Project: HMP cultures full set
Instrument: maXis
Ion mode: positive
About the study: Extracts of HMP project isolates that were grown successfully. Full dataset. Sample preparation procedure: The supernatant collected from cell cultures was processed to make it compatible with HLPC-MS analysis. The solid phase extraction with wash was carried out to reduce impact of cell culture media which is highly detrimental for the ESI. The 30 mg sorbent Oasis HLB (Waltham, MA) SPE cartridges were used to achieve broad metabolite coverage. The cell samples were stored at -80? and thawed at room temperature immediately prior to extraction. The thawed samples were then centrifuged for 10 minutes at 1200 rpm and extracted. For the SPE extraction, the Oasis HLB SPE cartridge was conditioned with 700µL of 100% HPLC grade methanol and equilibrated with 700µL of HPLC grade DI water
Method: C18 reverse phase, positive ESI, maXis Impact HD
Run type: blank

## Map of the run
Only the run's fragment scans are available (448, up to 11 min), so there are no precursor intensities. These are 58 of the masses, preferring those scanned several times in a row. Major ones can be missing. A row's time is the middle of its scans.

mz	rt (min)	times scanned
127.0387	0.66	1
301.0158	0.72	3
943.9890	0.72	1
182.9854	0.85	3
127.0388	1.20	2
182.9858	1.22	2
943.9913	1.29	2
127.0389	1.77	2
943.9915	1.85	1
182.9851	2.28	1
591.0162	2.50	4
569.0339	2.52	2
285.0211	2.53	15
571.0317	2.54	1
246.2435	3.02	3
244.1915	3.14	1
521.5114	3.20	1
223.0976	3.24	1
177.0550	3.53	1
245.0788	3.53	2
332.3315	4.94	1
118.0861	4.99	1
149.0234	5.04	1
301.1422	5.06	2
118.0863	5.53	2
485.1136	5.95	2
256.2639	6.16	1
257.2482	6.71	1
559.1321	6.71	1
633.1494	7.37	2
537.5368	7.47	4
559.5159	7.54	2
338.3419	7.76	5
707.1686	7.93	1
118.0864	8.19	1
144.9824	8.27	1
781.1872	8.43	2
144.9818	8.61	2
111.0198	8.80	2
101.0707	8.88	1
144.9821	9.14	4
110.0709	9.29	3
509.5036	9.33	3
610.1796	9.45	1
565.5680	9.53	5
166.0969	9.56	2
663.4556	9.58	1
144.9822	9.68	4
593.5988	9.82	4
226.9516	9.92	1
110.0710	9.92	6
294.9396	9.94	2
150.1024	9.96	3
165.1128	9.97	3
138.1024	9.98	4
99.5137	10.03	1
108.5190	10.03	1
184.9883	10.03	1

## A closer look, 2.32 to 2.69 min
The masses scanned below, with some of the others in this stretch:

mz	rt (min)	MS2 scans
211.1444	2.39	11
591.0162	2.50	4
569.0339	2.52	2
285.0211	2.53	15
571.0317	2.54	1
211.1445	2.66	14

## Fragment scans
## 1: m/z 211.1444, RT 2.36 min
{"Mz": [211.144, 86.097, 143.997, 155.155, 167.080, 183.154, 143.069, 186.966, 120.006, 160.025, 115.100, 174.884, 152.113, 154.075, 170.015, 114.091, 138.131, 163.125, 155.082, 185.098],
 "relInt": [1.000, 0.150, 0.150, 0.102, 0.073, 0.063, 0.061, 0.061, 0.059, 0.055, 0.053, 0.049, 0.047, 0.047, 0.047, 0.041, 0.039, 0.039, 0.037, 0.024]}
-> [M+H]+ of C11H18N2O2; a weak lead is Cyclo(proline-leucine), CC(C)CC1NC(=O)C2CCCN2C1=O or something close to it.

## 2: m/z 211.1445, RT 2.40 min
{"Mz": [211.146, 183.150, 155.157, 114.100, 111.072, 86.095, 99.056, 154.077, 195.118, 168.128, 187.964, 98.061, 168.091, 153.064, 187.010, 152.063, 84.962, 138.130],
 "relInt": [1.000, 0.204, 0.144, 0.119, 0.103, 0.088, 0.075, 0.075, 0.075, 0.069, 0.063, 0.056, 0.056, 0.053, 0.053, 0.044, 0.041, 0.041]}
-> Mass differences fit CO to 183.150. Small ions: 99.056 C4H7N2O+, 86.095 C5H12N+.

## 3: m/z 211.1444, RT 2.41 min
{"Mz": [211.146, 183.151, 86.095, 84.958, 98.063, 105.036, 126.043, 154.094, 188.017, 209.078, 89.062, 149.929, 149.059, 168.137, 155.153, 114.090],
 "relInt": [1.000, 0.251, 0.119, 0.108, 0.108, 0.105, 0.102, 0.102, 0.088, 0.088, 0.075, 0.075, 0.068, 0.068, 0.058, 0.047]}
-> Mass differences fit HNCO to 168.137. Small ions: 155.153 C9H19N2+, 86.095 C5H12N+.

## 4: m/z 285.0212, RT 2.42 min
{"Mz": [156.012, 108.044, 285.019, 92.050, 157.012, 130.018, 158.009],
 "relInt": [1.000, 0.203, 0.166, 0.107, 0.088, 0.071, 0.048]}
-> [M+H]+ of C10H9ClN4O2S, probably Sulfachloropyridazine, Nc1ccc(S(=O)(=O)Nc2ccc(Cl)nn2)cc1. (p = 0.89).
Peak formulas, by exact mass: 285.019 C10H10ClN4O2S+ (precursor); 156.012 C6H6NO2S+ (piece *S(=O)(=O)c1ccc(N)cc1); 108.044 C6H6NO+; 92.050 C6H6N+ (piece *c1ccc(N)cc1)
Chance of each structure for C10H9ClN4O2S [M+H]+: Sulfachloropyridazine, Nc1ccc(S(=O)(=O)Nc2ccc(Cl)nn2)cc1, p=0.89; Sulfaclozine, Nc1ccc(S(=O)(=O)Nc2cncc(Cl)n2)cc1, p=0.04; something else, p=0.07

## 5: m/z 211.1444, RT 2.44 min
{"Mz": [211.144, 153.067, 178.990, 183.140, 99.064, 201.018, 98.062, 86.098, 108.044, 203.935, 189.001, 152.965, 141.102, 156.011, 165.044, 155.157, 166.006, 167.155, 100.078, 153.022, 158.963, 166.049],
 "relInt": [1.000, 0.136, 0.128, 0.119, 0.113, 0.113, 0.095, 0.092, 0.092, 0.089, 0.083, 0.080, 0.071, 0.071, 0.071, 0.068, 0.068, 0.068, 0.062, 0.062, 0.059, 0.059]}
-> Ion formula C11H19N2O2+; adduct and structure open. This scan alone may not settle the call.

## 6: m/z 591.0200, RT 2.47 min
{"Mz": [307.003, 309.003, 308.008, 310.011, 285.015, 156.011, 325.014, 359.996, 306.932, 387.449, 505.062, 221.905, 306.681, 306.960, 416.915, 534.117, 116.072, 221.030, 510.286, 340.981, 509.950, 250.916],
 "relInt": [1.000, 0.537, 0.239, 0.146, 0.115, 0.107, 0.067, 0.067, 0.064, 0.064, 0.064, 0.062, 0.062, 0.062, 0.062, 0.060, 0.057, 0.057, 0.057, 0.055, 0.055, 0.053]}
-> Comes out with scan 4, and the two masses fit one molecule, C10H9ClN4O2S, as [M+H]+ there and [2M+Na]+ here. That would make the ion C20H18Cl2N8NaO4S2+.
Peak formulas, by exact mass: 505.062 C19H18ClN8O3S2+; 221.905 C3H2ClNNaO3S2+

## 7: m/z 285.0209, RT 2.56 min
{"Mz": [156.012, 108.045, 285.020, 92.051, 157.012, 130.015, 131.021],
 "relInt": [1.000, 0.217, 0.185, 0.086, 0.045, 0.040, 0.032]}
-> [M+H]+ of C10H9ClN4O2S, probably Sulfachloropyridazine, Nc1ccc(S(=O)(=O)Nc2ccc(Cl)nn2)cc1. (p = 0.89).
Peak formulas, by exact mass: 285.020 C10H10ClN4O2S+ (precursor); 156.012 C6H6NO2S+ (piece *S(=O)(=O)c1ccc(N)cc1); 108.045 C6H6NO+
Chance of each structure for C10H9ClN4O2S [M+H]+: Sulfachloropyridazine, Nc1ccc(S(=O)(=O)Nc2ccc(Cl)nn2)cc1, p=0.89; Sulfaclozine, Nc1ccc(S(=O)(=O)Nc2cncc(Cl)n2)cc1, p=0.04; something else, p=0.07

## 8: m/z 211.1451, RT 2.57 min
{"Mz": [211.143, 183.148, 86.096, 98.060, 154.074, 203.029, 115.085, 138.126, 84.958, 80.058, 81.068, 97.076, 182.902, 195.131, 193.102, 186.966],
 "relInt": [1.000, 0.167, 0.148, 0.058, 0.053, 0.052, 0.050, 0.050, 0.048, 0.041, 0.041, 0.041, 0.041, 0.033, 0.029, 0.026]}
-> C11H19N2O2+; most likely C11H18N2O2 as [M+H]+. No structure assigned. (p = 0.72).
Peak formulas, by exact mass: 211.143 C11H19N2O2+ (precursor); 183.148 C10H19N2O+; 154.074 C7H10N2O2+•; 115.085 C5H11N2O+; 98.060 C5H8NO+; 97.076 C5H9N2+; 86.096 C5H12N+
Chance of each structure for C11H18N2O2 [M+H]+: Cyclo(proline-leucine), CC(C)CC1NC(=O)C2CCCN2C1=O, p=0.11; CCCCC1NC(=O)C2CCCN2C1=O, p=0.04; something else, p=0.85

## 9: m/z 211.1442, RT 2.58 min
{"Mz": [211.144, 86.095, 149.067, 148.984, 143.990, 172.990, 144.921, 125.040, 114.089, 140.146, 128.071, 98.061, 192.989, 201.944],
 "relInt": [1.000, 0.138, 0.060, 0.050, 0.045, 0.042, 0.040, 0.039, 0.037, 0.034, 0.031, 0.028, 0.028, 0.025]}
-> C11H19N2O2+; most likely C11H18N2O2 as [M+H]+. No structure assigned.

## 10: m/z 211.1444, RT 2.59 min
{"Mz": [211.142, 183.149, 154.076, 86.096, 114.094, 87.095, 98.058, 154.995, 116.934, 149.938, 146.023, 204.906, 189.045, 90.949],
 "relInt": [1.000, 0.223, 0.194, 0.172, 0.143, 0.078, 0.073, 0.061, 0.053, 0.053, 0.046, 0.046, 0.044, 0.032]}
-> [M+H]+ of C11H18N2O2; a weak lead is Cyclo(proline-leucine), CC(C)CC1NC(=O)C2CCCN2C1=O or something close to it.

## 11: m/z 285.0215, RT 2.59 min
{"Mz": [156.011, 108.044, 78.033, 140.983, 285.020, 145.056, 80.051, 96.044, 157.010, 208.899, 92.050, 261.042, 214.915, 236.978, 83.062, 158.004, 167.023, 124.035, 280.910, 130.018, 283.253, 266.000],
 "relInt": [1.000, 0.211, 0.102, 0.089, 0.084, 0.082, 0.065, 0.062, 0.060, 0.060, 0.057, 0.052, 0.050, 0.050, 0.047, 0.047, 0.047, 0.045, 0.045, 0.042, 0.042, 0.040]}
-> [M+H]+ of C10H9ClN4O2S; a weak lead is Sulfaclozine, Nc1ccc(S(=O)(=O)Nc2cncc(Cl)n2)cc1 or something close to it. (p = 0.67). Class: Benzene and substituted derivatives.
Peak formulas, by exact mass: 285.020 C10H10ClN4O2S+ (precursor); 156.011 C6H6NO2S+; 108.044 C6H6NO+; 96.044 C5H6NO+; 92.050 C6H6N+; 78.033 C5H4N+
Chance of each structure for C10H9ClN4O2S [M+H]+: Sulfaclozine, Nc1ccc(S(=O)(=O)Nc2cncc(Cl)n2)cc1, p=0.44; Sulfachloropyridazine, Nc1ccc(S(=O)(=O)Nc2ccc(Cl)nn2)cc1, p=0.40; sulfachlorpyrazine, Nc1ccc(S(=O)(=O)Nc2cnc(Cl)cn2)cc1, p=0.04; something else, p=0.12

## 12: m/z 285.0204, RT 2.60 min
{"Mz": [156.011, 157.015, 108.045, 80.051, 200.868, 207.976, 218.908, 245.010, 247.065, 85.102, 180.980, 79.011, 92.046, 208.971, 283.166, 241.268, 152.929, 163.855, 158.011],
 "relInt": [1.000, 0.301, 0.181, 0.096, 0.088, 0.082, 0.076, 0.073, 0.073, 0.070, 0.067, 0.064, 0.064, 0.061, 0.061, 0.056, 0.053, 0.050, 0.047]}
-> Sulfaclozine, Nc1ccc(S(=O)(=O)Nc2cncc(Cl)n2)cc1 or a close isomer (C10H9ClN4O2S, [M+H]+). (p = 0.93). Class: Benzene and substituted derivatives. This scan alone may not settle the call.
Peak formulas, by exact mass: 158.011 C5H5ClN3O+; 156.011 C6H6NO2S+; 108.045 C6H6NO+
Chance of each structure for C10H9ClN4O2S [M+H]+: Sulfaclozine, Nc1ccc(S(=O)(=O)Nc2cncc(Cl)n2)cc1, p=0.39; Sulfachloropyridazine, Nc1ccc(S(=O)(=O)Nc2ccc(Cl)nn2)cc1, p=0.16; something else, p=0.45

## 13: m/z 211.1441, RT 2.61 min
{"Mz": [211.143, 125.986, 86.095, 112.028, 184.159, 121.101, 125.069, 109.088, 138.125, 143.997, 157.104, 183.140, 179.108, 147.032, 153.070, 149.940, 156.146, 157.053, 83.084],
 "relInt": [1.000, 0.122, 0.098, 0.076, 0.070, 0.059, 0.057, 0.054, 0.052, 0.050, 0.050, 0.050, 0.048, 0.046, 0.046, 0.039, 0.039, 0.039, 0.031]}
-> Ion formula C11H19N2O2+; adduct and structure open. This scan alone may not settle the call.

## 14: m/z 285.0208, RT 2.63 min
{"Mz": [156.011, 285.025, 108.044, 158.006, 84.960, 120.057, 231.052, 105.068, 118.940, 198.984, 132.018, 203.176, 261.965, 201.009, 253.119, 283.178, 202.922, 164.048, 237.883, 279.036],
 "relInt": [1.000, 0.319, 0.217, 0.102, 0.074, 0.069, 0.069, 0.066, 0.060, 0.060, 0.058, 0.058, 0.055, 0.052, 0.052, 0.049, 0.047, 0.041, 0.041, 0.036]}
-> [M+H]+ of C10H9ClN4O2S; a weak lead is Sulfaclozine, Nc1ccc(S(=O)(=O)Nc2cncc(Cl)n2)cc1 or something close to it. (p = 0.67).
Peak formulas, by exact mass: 198.984 C6H4ClN4S+; 156.011 C6H6NO2S+; 108.044 C6H6NO+
Chance of each structure for C10H9ClN4O2S [M+H]+: Sulfaclozine, Nc1ccc(S(=O)(=O)Nc2cncc(Cl)n2)cc1, p=0.44; Sulfachloropyridazine, Nc1ccc(S(=O)(=O)Nc2ccc(Cl)nn2)cc1, p=0.41; something else, p=0.15

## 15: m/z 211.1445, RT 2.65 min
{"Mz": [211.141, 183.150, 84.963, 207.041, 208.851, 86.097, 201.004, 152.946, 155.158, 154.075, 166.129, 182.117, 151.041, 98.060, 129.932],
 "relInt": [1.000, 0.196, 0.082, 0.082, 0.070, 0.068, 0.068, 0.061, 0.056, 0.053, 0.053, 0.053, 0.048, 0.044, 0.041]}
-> Mass differences fit CO to 183.150. Small ions: 86.097 C5H12N+.

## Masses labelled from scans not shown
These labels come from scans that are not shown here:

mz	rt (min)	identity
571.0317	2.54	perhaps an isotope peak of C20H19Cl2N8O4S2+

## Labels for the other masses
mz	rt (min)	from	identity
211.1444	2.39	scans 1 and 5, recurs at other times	tentatively Cyclo(proline-leucine) or an isomer, C11H18N2O2 [M+H]+ (perhaps background, or a peak's tail)
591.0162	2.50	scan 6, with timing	probably [2M+Na]+ of the molecule that gives 285.0211 (likely Sulfachloropyridazine), often an added standard
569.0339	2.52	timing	probably [2M+H]+ of the molecule that gives 285.0211 (likely Sulfachloropyridazine), often an added standard
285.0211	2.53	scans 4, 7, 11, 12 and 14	likely Sulfachloropyridazine, C10H9ClN4O2S [M+H]+, often an added standard
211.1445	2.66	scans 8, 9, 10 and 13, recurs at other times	tentatively Cyclo(proline-leucine) or an isomer, C11H18N2O2 [M+H]+ (perhaps background, or a peak's tail)

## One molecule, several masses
- At 2.53 min, 3 masses probably come from one molecule, likely Sulfachloropyridazine (C10H9ClN4O2S), often an added standard: 285.0211 [M+H]+, 569.0339 [2M+H]+ and 591.0162 [2M+Na]+.